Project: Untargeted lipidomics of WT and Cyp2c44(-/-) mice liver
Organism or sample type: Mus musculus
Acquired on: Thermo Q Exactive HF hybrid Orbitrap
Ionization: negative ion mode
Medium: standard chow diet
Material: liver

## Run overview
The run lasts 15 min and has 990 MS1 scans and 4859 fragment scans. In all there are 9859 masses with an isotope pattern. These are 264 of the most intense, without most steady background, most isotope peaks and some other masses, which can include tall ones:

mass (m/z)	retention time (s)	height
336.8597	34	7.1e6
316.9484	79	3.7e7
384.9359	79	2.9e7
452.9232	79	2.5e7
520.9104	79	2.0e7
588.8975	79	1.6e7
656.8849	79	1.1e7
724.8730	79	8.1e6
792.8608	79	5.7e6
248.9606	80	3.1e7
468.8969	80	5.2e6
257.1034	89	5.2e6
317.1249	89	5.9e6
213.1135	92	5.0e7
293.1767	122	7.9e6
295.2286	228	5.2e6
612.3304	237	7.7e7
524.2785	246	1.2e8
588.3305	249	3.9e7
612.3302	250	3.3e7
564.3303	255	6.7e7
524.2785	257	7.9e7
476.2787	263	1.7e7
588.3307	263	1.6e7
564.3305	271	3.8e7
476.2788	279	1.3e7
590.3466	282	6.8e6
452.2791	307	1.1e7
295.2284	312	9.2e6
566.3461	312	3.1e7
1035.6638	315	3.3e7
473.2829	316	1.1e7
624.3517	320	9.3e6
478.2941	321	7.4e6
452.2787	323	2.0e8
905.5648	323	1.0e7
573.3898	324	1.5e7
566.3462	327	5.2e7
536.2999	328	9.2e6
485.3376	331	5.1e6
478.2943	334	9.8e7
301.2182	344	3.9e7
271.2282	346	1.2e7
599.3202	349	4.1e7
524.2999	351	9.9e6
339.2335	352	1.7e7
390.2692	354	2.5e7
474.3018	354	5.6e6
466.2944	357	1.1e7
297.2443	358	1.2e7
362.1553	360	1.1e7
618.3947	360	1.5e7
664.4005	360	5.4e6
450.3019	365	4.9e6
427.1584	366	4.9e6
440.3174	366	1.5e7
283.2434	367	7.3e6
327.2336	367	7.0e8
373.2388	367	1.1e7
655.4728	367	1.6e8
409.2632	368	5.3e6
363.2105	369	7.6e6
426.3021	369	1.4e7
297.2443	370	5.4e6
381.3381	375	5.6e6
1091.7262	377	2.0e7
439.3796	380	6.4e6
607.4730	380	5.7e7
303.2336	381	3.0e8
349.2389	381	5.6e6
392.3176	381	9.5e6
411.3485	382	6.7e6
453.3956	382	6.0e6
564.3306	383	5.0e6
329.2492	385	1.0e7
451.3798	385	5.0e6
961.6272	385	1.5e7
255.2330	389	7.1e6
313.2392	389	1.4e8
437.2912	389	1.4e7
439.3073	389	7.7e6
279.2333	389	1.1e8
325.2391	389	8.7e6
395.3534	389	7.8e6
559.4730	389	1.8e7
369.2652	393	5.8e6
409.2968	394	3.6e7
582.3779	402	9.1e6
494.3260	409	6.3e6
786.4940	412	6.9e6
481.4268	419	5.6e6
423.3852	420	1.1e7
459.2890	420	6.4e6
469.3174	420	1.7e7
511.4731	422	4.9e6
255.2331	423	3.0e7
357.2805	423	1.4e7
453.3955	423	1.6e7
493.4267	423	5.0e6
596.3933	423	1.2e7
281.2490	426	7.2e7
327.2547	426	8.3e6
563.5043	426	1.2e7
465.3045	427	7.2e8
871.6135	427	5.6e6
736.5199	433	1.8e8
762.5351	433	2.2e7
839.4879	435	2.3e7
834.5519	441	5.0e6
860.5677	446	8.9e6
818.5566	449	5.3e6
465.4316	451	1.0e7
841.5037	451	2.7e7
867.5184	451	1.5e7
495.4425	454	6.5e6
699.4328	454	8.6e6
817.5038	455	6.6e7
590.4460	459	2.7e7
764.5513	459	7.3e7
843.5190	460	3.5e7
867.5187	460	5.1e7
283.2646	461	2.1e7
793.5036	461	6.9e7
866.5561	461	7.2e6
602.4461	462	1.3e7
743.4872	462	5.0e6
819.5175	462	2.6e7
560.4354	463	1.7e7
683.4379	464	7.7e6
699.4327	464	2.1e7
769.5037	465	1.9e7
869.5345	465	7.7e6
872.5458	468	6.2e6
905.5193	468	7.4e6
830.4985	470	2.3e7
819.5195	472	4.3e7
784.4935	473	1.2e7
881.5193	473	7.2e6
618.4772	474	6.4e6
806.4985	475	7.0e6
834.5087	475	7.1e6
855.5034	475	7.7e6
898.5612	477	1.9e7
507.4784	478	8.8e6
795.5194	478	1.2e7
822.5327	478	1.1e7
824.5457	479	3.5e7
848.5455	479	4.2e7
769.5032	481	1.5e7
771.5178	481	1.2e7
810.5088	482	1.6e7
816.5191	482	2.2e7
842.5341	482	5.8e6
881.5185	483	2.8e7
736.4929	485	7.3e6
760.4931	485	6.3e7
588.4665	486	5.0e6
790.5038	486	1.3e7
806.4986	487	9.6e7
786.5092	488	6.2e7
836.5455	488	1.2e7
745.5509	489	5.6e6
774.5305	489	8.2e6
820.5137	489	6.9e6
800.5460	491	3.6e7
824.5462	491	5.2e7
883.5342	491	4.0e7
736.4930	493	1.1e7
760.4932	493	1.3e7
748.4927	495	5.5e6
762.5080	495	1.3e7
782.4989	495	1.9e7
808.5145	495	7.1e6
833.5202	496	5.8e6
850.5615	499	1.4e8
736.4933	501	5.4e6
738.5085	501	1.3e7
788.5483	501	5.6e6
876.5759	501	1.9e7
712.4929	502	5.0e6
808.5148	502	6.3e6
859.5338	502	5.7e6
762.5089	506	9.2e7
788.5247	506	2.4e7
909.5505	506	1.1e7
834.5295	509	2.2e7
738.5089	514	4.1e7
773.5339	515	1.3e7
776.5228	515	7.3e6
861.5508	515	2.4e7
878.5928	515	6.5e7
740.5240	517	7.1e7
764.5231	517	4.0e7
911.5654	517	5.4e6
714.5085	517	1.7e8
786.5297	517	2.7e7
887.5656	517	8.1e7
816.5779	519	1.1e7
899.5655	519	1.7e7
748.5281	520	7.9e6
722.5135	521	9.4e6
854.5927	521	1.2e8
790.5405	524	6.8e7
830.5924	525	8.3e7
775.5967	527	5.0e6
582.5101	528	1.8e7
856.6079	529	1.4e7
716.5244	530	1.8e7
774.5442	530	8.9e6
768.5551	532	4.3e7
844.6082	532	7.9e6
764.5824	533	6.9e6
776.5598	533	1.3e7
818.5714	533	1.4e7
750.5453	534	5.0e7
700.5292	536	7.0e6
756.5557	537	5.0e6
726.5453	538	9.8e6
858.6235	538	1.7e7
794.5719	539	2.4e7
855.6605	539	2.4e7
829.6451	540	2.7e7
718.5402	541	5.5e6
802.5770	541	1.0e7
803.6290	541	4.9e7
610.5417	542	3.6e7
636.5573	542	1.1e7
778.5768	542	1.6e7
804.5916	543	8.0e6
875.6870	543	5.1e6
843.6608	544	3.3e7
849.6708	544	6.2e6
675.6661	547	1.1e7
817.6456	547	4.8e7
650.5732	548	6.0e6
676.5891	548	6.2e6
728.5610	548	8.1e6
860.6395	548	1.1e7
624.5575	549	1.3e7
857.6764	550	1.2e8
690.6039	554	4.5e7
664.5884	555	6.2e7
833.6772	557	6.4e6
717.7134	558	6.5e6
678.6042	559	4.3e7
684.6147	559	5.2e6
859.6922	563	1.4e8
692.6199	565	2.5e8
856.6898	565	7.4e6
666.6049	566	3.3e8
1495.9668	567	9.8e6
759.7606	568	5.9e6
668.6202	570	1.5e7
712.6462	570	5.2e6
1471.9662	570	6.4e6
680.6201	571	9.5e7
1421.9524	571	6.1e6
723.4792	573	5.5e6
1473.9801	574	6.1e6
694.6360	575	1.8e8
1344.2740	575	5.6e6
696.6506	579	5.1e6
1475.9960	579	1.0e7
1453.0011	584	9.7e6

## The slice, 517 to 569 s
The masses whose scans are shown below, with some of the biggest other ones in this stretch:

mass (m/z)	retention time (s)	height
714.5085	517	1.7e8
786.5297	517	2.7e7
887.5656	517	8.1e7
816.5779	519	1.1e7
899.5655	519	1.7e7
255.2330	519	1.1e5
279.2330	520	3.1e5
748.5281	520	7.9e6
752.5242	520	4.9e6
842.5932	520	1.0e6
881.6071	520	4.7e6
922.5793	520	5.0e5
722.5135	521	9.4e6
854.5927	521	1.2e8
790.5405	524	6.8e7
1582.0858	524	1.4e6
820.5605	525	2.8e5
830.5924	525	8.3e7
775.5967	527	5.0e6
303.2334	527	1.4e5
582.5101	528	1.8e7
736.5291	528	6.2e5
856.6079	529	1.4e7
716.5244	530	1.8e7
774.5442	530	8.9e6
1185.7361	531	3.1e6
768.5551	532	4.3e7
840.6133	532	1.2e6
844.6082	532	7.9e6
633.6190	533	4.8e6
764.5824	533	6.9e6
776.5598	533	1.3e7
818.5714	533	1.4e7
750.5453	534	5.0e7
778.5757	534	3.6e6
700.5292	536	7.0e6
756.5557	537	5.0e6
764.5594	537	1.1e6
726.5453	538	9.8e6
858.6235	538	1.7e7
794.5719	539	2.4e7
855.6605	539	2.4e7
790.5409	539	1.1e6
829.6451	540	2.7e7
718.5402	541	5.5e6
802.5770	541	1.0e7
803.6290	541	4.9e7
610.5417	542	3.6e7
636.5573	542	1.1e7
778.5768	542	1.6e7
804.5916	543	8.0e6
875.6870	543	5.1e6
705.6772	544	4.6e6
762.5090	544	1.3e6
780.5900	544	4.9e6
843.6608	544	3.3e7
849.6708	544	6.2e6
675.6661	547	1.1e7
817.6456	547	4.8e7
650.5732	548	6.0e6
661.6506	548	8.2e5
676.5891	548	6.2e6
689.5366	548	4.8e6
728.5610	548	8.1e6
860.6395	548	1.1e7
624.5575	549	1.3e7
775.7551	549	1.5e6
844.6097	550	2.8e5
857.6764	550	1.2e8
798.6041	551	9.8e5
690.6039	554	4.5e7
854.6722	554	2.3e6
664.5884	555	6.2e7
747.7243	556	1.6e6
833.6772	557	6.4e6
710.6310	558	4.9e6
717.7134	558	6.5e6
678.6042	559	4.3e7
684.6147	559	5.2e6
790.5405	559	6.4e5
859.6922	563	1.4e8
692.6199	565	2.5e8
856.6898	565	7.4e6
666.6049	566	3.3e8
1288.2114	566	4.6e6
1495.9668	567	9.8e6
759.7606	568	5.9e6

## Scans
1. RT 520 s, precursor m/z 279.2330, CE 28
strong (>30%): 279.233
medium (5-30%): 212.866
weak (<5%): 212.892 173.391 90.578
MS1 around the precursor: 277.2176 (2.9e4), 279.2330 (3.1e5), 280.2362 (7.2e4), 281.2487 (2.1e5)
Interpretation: Ion formula probably C18H31O2-. A better scan would help confirm this.

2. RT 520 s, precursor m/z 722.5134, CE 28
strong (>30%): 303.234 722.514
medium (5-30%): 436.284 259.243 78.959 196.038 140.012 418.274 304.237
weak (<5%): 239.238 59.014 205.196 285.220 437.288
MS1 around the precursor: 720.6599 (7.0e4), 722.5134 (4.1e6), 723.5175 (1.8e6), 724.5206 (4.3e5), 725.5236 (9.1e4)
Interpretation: Ion formula C41H73NO7P-; adduct and structure open.
Peak assignments: 78.959 = O3P-; 140.012 = C2H7NO4P-; 196.038 = C5H11NO5P-; 259.243 = C19H31-; 303.234 = C20H31O2-; 418.274 = C21H41NO5P-; 436.284 = C21H43NO6P-; 722.514 = C41H73NO7P- (precursor)

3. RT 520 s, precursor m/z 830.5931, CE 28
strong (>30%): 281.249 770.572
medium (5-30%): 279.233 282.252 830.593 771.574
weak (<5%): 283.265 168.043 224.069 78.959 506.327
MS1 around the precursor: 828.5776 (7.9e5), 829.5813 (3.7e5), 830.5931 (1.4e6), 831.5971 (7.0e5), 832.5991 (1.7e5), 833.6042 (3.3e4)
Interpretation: phosphatidylcholine; PC 18:1_18:1; C44H84NO8P; [M+HCOO]-.
Peak assignments: 279.233 = C18H31O2-; 281.249 = C18H33O2-; 283.265 = C18H35O2-; 770.572 = C43H81NO8P- (C2H4O2 lost); 830.593 = C45H85NO10P- (precursor)

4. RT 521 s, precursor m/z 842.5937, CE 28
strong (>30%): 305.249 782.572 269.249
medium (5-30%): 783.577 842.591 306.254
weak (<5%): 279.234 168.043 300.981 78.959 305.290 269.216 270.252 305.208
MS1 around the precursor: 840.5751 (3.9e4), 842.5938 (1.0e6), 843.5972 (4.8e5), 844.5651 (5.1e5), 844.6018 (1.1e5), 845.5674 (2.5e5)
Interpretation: phosphatidylcholine; PC 17:0_20:3; C45H84NO8P; [M+HCOO]-.
Peak assignments: 168.043 = C4H11NO4P-; 269.249 = C17H33O2-; 279.234 = C18H31O2-; 305.249 = C20H33O2-; 782.572 = C44H81NO8P- (C2H4O2 lost); 842.591 = C46H85NO10P- (precursor)

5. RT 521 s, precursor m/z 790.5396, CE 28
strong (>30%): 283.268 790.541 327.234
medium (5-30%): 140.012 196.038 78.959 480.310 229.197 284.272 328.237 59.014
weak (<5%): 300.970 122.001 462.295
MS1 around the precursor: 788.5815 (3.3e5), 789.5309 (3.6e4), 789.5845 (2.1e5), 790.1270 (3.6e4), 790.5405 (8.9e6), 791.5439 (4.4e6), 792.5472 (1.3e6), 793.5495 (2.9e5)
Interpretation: Ion formula C45H77NO8P-; adduct and structure open.

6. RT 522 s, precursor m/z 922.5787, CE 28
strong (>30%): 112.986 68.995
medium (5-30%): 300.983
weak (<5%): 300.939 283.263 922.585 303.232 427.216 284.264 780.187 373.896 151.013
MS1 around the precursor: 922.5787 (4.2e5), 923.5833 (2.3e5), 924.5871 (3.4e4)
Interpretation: Ion formula probably C48H86NNaO12P-. This ion alone may not settle the call.
Peak assignments: 112.986 = C2H2NaO4-; 922.585 = C48H86NNaO12P- (precursor)

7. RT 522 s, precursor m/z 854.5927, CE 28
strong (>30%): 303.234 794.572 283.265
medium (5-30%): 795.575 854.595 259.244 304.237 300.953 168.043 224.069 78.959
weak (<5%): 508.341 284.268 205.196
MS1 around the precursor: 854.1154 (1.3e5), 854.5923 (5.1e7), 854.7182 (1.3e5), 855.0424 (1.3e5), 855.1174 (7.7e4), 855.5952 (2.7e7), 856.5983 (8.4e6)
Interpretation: Level 3: PC 18:0_20:4 | C46H84NO8P | [M+HCOO]-. Double-bond positions are not determined.
Peak assignments: 78.959 = O3P-; 168.043 = C4H11NO4P-; 224.069 = C7H15NO5P-; 259.244 = C19H31-; 283.265 = C18H35O2-; 303.234 = C20H31O2-; 508.341 = C25H51NO7P-; 794.572 = C45H81NO8P- (C2H4O2 lost); 854.595 = C47H85NO10P- (precursor)

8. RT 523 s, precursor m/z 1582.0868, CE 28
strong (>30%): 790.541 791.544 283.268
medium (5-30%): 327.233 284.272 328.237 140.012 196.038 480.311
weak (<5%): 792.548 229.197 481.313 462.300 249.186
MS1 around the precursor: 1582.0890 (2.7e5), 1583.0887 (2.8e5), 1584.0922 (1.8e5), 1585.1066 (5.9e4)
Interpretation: Ion formula C90H155N2O16P2-; adduct and structure open. This ion alone may not settle the call. Much of the strong signal is not assigned to this ion.

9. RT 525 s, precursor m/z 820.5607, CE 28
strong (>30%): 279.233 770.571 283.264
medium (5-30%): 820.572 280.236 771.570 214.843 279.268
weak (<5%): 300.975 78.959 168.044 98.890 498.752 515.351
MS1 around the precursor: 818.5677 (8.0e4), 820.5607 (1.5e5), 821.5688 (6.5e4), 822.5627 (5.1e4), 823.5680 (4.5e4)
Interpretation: Appears at about the same time as scan 3, and together they fit one molecule, C44H84NO8P, as [M+HCOO]- there and [M+Cl]- here. A weak lead: PC 36:2, C44H84NO8P, [M+Cl]-.
Peak assignments: 279.233 = C18H31O2-; 283.264 = C18H35O2-; 820.572 = C44H84ClNO8P- (precursor)

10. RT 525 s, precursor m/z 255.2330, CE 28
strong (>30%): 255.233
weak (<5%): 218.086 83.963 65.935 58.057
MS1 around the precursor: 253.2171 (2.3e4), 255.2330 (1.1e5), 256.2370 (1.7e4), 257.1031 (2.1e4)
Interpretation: Ion formula probably C16H31O2-. Possibly formed in the source.

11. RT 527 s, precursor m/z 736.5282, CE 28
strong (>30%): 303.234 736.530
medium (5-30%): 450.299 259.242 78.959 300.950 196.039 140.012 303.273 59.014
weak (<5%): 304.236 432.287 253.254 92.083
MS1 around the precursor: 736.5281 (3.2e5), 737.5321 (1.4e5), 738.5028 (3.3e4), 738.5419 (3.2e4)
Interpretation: Ion formula probably C42H75NO7P-.
Peak assignments: 59.014 = C2H3O2-; 78.959 = O3P-; 140.012 = C2H7NO4P-; 196.039 = C5H11NO5P-; 303.234 = C20H31O2-; 450.299 = C22H45NO6P-; 736.530 = C42H75NO7P- (precursor)

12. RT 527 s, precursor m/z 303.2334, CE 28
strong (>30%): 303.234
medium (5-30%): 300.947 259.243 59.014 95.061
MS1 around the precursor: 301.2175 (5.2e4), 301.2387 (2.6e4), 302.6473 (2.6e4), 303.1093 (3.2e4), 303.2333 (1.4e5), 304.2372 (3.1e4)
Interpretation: Ion formula C20H31O2-; adduct and structure open. Possibly formed in the source.

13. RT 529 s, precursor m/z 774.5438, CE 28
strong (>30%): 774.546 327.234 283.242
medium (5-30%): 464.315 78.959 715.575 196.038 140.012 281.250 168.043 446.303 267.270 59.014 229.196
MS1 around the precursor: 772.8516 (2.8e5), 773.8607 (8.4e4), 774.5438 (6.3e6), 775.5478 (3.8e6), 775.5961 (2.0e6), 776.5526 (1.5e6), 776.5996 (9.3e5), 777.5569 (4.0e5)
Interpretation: A weak lead: PE O-40:7, C45H78NO7P, [M-H]-.
Peak assignments: 59.014 = C2H3O2-; 78.959 = O3P-; 140.012 = C2H7NO4P-; 168.043 = C4H11NO4P-; 196.038 = C5H11NO5P-; 229.196 = C17H25-; 267.270 = C18H35O-; 281.250 = C18H33O2-; 327.234 = C22H31O2-; 446.303 = C23H45NO5P-; 464.315 = C23H47NO6P-; 774.546 = C45H77NO7P- (precursor)

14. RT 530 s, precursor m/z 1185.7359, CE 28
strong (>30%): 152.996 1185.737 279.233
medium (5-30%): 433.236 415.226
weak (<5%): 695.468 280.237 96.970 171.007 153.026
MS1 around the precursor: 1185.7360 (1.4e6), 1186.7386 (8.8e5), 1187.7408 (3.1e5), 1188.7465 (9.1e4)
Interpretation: Likely formula C63H112O16P2 ([M-H]-, ion C63H111O16P2-). Likely class: Glycerophospholipids.
Candidates for C63H112O16P2 [M-H]-, with the chance of each: CCCCCC=CCC=CCCCCCCCC(=O)OCC(O)COP(=O)(O)OCC(O)COP(=O)(O)OCC(COC(=O)CCCCCCCC=CCC=CCCCCC)OC(=O)CCCCCCCC=CCC=CCCCCC: 0.43; 1,2,2'-trilinoleoyl-,1'-monolysocardiolipin, CCCCCC=CCC=CCCCCCCCC(=O)OCC(COP(=O)(O)OCC(O)COP(=O)(O)OCC(CO)OC(=O)CCCCCCCC=CCC=CCCCCC)OC(=O)CCCCCCCC=CCC=CCCCCC: 0.15; not listed: 0.42
Peak assignments: 152.996 = C3H6O5P-; 279.233 = C18H31O2-; 415.226 = C21H36O6P-; 433.236 = C21H38O7P-; 695.468 = C39H68O8P-; 1185.737 = C63H111O16P2- (precursor)

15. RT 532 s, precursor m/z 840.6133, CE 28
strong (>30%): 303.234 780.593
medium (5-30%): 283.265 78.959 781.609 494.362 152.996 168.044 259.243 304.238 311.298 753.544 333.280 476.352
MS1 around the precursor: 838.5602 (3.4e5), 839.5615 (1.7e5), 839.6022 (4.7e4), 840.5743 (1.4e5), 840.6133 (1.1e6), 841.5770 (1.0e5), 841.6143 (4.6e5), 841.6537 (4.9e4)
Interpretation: A weak lead: PC O-38:4, C46H86NO7P, [M+HCOO]-.
Peak assignments: 78.959 = O3P-; 152.996 = C3H6O5P-; 168.044 = C4H11NO4P-; 259.243 = C19H31-; 283.265 = C18H35O2-; 303.234 = C20H31O2-; 333.280 = C22H37O2-; 476.352 = C25H51NO5P-; 494.362 = C25H53NO6P-; 753.544 = C43H78O8P- (C4H9NO lost); 780.593 = C45H83NO7P- (C2H4O2 lost)

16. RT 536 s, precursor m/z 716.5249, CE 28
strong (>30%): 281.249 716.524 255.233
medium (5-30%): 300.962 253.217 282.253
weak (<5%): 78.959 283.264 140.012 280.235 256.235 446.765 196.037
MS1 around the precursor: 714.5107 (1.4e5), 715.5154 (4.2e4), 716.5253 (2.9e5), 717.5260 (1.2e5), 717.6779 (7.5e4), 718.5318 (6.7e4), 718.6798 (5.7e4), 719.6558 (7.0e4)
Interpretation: The fragments point to phosphatidylethanolamine: PE 16:0_18:1, C39H76NO8P, [M-H]-.
Peak assignments: 78.959 = O3P-; 140.012 = C2H7NO4P-; 253.217 = C16H29O2-; 255.233 = C16H31O2-; 281.249 = C18H33O2-; 283.264 = C18H35O2-; 716.524 = C39H75NO8P- (precursor)

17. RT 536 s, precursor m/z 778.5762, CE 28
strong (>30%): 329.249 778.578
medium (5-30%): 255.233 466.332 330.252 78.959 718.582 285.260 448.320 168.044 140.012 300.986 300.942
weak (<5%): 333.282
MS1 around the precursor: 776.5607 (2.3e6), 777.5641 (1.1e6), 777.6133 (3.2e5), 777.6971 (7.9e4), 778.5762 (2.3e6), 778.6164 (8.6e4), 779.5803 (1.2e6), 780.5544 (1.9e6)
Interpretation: Likely formula C45H82NO7P ([M-H]-, ion C45H81NO7P-). Likely class: Glycerophospholipids.
Peak assignments: 78.959 = O3P-; 140.012 = C2H7NO4P-; 168.044 = C4H11NO4P-; 255.233 = C16H31O2-; 285.260 = C21H33-; 329.249 = C22H33O2-; 333.282 = C22H37O2-; 448.320 = C23H47NO5P-; 466.332 = C23H49NO6P-; 778.578 = C45H81NO7P- (precursor)

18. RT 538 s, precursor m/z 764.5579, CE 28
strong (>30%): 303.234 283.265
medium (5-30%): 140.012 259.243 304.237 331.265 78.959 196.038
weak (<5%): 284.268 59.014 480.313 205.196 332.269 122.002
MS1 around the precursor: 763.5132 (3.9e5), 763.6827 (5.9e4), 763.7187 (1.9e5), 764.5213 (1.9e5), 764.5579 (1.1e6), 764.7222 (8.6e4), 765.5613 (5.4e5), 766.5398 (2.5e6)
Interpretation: No confident formula. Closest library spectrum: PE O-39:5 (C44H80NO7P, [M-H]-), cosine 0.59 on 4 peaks; too weak to name it.

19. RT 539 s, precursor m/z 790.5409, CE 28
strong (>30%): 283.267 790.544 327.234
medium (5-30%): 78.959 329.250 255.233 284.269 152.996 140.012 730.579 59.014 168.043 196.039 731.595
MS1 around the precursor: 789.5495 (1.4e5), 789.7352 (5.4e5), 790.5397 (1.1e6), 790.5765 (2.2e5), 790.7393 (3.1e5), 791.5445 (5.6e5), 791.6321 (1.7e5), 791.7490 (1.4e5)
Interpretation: Lipid: PE 18:0_22:6 (C45H78NO8P, [M-H]-). Chain lengths come from the fragments; sn-positions and double-bond positions are open.
Peak assignments: 59.014 = C2H3O2-; 78.959 = O3P-; 140.012 = C2H7NO4P-; 152.996 = C3H6O5P-; 168.043 = C4H11NO4P-; 196.039 = C5H11NO5P-; 255.233 = C16H31O2-; 327.234 = C22H31O2-; 329.250 = C22H33O2-; 790.544 = C45H77NO8P- (precursor)

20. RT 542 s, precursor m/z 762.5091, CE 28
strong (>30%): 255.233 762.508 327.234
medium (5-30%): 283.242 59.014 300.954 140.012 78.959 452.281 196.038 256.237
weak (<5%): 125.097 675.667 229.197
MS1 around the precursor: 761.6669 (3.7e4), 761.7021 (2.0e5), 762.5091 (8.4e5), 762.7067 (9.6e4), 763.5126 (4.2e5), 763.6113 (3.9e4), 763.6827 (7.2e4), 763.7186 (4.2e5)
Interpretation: phosphatidylethanolamine; PE 16:0_22:6; C43H74NO8P; [M-H]-.
Peak assignments: 59.014 = C2H3O2-; 78.959 = O3P-; 125.097 = C8H13O-; 140.012 = C2H7NO4P-; 196.038 = C5H11NO5P-; 255.233 = C16H31O2-; 327.234 = C22H31O2-; 762.508 = C43H73NO8P- (precursor)

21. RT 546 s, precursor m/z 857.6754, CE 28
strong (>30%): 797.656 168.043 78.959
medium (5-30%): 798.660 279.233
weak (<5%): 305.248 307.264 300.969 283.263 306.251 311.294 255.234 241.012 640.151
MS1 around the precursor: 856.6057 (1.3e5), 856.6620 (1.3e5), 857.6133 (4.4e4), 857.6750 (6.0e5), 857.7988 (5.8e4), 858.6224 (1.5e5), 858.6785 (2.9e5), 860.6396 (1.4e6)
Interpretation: sphingomyelin; SM 42:2;O2; C47H93N2O6P; [M+HCOO]-.
Peak assignments: 78.959 = O3P-; 168.043 = C4H11NO4P-; 279.233 = C18H31O2-; 305.248 = C20H33O2-; 307.264 = C20H35O2-; 797.656 = C46H90N2O6P- (C2H4O2 lost)

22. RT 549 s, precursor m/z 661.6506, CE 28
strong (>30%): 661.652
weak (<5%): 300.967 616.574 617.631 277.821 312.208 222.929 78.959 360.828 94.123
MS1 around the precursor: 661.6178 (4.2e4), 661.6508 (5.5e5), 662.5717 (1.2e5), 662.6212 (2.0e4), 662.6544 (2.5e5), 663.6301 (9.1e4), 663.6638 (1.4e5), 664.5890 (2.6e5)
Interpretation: Likely inorganic or metal-containing ion.

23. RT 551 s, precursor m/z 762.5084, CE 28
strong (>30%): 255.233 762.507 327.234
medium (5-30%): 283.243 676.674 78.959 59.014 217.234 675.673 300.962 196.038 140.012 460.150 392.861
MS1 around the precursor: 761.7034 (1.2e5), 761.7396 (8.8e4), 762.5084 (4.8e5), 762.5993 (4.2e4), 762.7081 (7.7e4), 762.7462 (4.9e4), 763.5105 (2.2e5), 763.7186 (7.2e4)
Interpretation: Level 3: PE 16:0_22:6 | C43H74NO8P | [M-H]-.
Peak assignments: 59.014 = C2H3O2-; 78.959 = O3P-; 140.012 = C2H7NO4P-; 196.038 = C5H11NO5P-; 255.233 = C16H31O2-; 283.243 = C21H31-; 327.234 = C22H31O2-; 762.507 = C43H73NO8P- (precursor)

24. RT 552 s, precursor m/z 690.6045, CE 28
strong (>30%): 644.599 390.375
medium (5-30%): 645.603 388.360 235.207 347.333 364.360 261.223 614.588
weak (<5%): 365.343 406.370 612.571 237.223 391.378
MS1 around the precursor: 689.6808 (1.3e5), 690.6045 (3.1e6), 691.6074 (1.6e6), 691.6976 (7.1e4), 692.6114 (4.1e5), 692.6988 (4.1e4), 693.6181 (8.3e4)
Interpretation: Ion formula C43H80NO5-; adduct and structure open.
Peak assignments: 235.207 = C16H27O-; 261.223 = C18H29O-; 347.333 = C24H43O-; 364.360 = C24H46NO-; 365.343 = C24H45O2-; 388.360 = C26H46NO-; 390.375 = C26H48NO-; 406.370 = C26H48NO2-; 614.588 = C41H76NO2- (C2H4O3 lost); 644.599 = C42H78NO3- (CH2O2 lost)

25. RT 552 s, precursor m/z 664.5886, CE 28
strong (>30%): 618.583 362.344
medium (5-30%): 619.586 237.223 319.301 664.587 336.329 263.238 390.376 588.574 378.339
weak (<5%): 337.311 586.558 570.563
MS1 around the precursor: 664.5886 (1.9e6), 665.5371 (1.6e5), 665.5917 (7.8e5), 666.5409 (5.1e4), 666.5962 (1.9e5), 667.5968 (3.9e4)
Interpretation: Ion formula C41H78NO5-; adduct and structure open. Likely class: Sphingolipids.
Peak assignments: 237.223 = C16H29O-; 263.238 = C18H31O-; 319.301 = C22H39O-; 336.329 = C22H42NO-; 337.311 = C22H41O2-; 362.344 = C24H44NO-; 378.339 = C24H44NO2-; 390.376 = C26H48NO-; 588.574 = C39H74NO2- (C2H4O3 lost); 618.583 = C40H76NO3- (CH2O2 lost); 664.587 = C41H78NO5- (precursor)

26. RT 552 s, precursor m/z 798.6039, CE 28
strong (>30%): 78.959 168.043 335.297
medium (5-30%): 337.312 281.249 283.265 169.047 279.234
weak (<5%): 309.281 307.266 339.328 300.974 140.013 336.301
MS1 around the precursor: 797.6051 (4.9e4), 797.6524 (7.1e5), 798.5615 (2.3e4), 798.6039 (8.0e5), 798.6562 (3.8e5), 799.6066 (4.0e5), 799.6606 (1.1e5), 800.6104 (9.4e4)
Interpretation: phosphatidylethanolamine; PE 40:2; C45H86NO8P; [M-H]-.
Peak assignments: 78.959 = O3P-; 168.043 = C4H11NO4P-; 279.234 = C18H31O2-; 281.249 = C18H33O2-; 283.265 = C18H35O2-; 307.266 = C20H35O2-; 309.281 = C20H37O2-; 335.297 = C22H39O2-; 337.312 = C22H41O2-; 339.328 = C22H43O2-

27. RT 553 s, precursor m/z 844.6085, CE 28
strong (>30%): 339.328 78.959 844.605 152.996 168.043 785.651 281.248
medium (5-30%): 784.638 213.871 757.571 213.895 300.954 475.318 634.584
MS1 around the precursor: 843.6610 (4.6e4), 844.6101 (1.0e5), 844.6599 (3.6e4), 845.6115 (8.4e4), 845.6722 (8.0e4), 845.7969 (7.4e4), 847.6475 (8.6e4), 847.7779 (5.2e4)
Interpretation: Elutes with scan 26, and the two masses fit one molecule, C45H86NO8P, as [M-H]- there and [M+HCOO]- here. From this scan alone: Level 3: PS 18:1_22:0 | C46H88NO10P | [M-H]-. Double-bond positions are not determined.
Peak assignments: 78.959 = O3P-; 152.996 = C3H6O5P-; 168.043 = C4H11NO4P-; 339.328 = C22H43O2-; 844.605 = C46H87NO10P- (precursor)

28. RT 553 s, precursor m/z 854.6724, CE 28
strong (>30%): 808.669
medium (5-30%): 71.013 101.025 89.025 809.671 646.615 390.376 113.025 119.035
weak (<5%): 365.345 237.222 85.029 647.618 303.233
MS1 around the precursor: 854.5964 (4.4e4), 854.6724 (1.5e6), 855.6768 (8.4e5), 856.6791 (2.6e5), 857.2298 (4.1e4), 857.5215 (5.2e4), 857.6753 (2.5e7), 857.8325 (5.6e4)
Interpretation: Ion formula C49H92NO10-; adduct and structure open.
Peak assignments: 71.013 = C3H3O2-; 89.025 = C3H5O3-; 101.025 = C4H5O3-; 113.025 = C5H5O3-; 119.035 = C4H7O4-; 237.222 = C16H29O-; 365.345 = C24H45O2-; 390.376 = C26H48NO-; 646.615 = C42H80NO3-; 808.669 = C48H90NO8- (CH2O2 lost)

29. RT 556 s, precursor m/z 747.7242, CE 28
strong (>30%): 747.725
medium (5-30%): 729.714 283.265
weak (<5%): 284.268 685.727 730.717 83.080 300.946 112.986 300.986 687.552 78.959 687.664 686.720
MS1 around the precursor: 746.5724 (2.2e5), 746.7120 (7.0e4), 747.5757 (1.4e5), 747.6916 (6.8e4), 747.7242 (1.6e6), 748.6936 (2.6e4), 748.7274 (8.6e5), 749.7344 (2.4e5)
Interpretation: Likely formula C49H96O4 ([M-H]-, ion C49H95O4-). Likely class: Fatty Acyls.
Candidates for C49H96O4 [M-H]-, with the chance of each: nonatetracontanedioic acid, O=C(O)CCCCCCCCCCCCCCCCCCCCCCCCCCCCCCCCCCCCCCCCCCCCCCCC(=O)O: 0.18; 2,2-bis(18-methylnonadecyl)nonanedioic acid, CC(C)CCCCCCCCCCCCCCCCCC(CCCCCCCCCCCCCCCCCC(C)C)(CCCCCCC(=O)O)C(=O)O: 0.15; not listed: 0.67
Peak assignments: 283.265 = C18H35O2-; 685.727 = C48H93O- (CH2O3 lost); 729.714 = C49H93O3- (H2O lost); 747.725 = C49H95O4- (precursor)

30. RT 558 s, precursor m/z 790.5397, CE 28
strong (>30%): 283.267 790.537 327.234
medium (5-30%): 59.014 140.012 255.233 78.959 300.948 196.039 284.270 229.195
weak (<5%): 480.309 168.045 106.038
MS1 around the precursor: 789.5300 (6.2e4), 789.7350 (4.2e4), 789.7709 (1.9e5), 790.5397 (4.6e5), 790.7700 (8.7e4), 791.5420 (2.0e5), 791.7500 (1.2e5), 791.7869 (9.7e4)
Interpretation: Ion formula C45H77NO8P-; adduct and structure open.
Peak assignments: 59.014 = C2H3O2-; 78.959 = O3P-; 140.012 = C2H7NO4P-; 196.039 = C5H11NO5P-; 255.233 = C16H31O2-; 327.234 = C22H31O2-; 480.309 = C23H47NO7P-; 790.537 = C45H77NO8P- (precursor)

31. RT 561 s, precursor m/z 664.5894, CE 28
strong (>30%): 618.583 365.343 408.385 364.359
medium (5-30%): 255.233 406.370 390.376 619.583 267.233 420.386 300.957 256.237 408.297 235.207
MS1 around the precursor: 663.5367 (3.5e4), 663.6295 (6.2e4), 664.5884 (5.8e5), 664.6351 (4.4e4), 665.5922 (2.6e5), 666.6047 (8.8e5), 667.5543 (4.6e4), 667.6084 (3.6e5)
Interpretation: Ion formula C41H78NO5-; adduct and structure open.
Peak assignments: 235.207 = C16H27O-; 255.233 = C16H31O2-; 267.233 = C17H31O2-; 364.359 = C24H46NO-; 365.343 = C24H45O2-; 390.376 = C26H48NO-; 406.370 = C26H48NO2-; 408.385 = C26H50NO2-; 420.386 = C27H50NO2-; 618.583 = C40H76NO3- (CH2O2 lost)

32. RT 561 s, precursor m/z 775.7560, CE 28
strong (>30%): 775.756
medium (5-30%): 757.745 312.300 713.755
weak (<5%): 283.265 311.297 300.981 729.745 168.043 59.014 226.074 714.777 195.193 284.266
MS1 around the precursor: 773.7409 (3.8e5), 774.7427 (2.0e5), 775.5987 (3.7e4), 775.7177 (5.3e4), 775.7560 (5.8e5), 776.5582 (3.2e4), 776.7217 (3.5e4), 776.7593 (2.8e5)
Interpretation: Likely formula C51H100O4 ([M-H]-, ion C51H99O4-).

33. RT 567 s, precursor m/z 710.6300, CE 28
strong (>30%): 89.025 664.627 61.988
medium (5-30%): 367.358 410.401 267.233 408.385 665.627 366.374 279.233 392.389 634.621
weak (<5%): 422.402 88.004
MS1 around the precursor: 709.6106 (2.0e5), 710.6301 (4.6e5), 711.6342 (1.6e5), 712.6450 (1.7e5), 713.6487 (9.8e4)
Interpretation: Ion formula C43H84NO6-; adduct and structure open.
Peak assignments: 88.004 = C2H2NO3-; 89.025 = C3H5O3-; 267.233 = C17H31O2-; 279.233 = C18H31O2-; 366.374 = C24H48NO-; 367.358 = C24H47O2-; 392.389 = C26H50NO-; 408.385 = C26H50NO2-; 410.401 = C26H52NO2-; 422.402 = C27H52NO2-; 664.627 = C42H82NO4- (CH2O2 lost)

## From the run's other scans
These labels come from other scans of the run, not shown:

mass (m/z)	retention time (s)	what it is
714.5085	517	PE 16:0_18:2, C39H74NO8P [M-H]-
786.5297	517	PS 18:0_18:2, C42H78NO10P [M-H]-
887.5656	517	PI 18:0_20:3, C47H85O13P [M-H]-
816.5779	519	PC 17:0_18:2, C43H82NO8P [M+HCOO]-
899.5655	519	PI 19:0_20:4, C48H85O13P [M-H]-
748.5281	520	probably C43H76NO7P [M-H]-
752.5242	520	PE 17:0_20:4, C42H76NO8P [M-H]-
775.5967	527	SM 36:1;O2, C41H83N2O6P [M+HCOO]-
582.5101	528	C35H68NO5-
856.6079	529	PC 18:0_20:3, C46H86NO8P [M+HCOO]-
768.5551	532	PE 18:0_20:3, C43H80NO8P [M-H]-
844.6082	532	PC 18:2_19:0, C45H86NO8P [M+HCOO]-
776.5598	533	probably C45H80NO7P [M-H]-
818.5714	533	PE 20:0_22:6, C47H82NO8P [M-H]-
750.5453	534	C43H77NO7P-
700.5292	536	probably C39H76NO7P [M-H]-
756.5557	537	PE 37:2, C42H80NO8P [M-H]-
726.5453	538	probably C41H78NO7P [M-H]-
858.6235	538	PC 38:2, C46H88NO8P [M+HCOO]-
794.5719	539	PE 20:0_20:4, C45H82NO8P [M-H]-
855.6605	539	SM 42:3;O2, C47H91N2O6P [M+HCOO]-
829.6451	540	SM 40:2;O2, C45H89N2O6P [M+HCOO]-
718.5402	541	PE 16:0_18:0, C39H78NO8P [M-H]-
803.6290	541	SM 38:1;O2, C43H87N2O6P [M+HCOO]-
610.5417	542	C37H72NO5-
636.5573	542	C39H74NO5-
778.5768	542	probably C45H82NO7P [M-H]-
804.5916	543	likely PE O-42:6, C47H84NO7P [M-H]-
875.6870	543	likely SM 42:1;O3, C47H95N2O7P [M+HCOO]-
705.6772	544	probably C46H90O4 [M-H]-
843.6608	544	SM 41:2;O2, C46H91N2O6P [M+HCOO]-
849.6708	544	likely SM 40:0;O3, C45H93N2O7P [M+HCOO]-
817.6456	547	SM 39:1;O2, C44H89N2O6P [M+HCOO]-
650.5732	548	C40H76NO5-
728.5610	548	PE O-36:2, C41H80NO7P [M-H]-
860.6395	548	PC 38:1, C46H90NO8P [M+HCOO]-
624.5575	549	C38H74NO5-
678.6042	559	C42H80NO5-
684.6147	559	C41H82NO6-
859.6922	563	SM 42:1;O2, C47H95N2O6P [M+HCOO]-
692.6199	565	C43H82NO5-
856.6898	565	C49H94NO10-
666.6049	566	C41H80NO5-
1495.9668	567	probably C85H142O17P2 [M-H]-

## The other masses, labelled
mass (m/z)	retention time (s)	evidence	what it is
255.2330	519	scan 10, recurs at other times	tentatively C16H31O2- (perhaps background, or a peak's tail)
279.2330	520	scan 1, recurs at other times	tentatively C18H31O2- (perhaps background, or a peak's tail)
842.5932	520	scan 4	PC 17:0_20:3, C45H84NO8P [M+HCOO]-
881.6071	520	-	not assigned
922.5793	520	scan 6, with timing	probably [M+HCOO+HCOONa]- of the molecule that gives 854.5927 (PC 18:0_20:4)
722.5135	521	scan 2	C41H73NO7P-
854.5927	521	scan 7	PC 18:0_20:4, C46H84NO8P [M+HCOO]-
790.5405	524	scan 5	probably C45H77NO8P-
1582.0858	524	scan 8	probably C90H155N2O16P2- (the spectrum may be mixed)
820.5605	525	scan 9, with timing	probably [M+Cl]- of the molecule that gives 830.5924 (PC 18:1_18:1)
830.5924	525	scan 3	PC 18:1_18:1, C44H84NO8P [M+HCOO]-
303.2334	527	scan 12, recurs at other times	probably C20H31O2- (perhaps background, or a peak's tail)
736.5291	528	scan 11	tentatively C42H75NO7P-
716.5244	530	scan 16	PE 16:0_18:1, C39H76NO8P [M-H]-
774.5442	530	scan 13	tentatively PE O-40:7, C45H78NO7P [M-H]-
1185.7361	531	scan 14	probably C63H112O16P2 [M-H]-
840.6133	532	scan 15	tentatively PC O-38:4, C46H86NO7P [M+HCOO]-
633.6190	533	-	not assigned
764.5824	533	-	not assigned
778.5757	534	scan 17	probably C45H82NO7P [M-H]-
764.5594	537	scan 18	not assigned
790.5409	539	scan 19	PE 18:0_22:6, C45H78NO8P [M-H]-
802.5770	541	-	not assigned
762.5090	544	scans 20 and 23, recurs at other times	PE 16:0_22:6, C43H74NO8P [M-H]- (perhaps background, or a peak's tail)
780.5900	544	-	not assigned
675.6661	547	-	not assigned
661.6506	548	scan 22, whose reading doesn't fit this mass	not assigned
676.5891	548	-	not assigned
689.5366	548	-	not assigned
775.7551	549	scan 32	probably C51H100O4 [M-H]-
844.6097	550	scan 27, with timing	PS 18:1_22:0, C46H88NO10P [M-H]-, though it may just be [M+HCOO]- of the molecule that gives 798.6041 (PE 40:2)
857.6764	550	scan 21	SM 42:2;O2, C47H93N2O6P [M+HCOO]-
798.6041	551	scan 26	PE 40:2, C45H86NO8P [M-H]-
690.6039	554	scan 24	C43H80NO5-
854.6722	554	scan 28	C49H92NO10-
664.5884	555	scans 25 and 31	C41H78NO5-
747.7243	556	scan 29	probably C49H96O4 [M-H]-
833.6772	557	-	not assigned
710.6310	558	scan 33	C43H84NO6-
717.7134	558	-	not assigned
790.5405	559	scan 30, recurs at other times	C45H77NO8P- (perhaps background, or a peak's tail)
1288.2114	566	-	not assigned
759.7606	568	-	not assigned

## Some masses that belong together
- At 521 s, 2 masses probably come from one molecule, PC 18:0_20:4 (C46H84NO8P): 854.5927 [M+HCOO]- and 922.5793 [M+HCOO+HCOONa]-.
- At 525 s, 2 masses probably come from one molecule, PC 18:1_18:1 (C44H84NO8P): 830.5924 [M+HCOO]- and 820.5605 [M+Cl]-.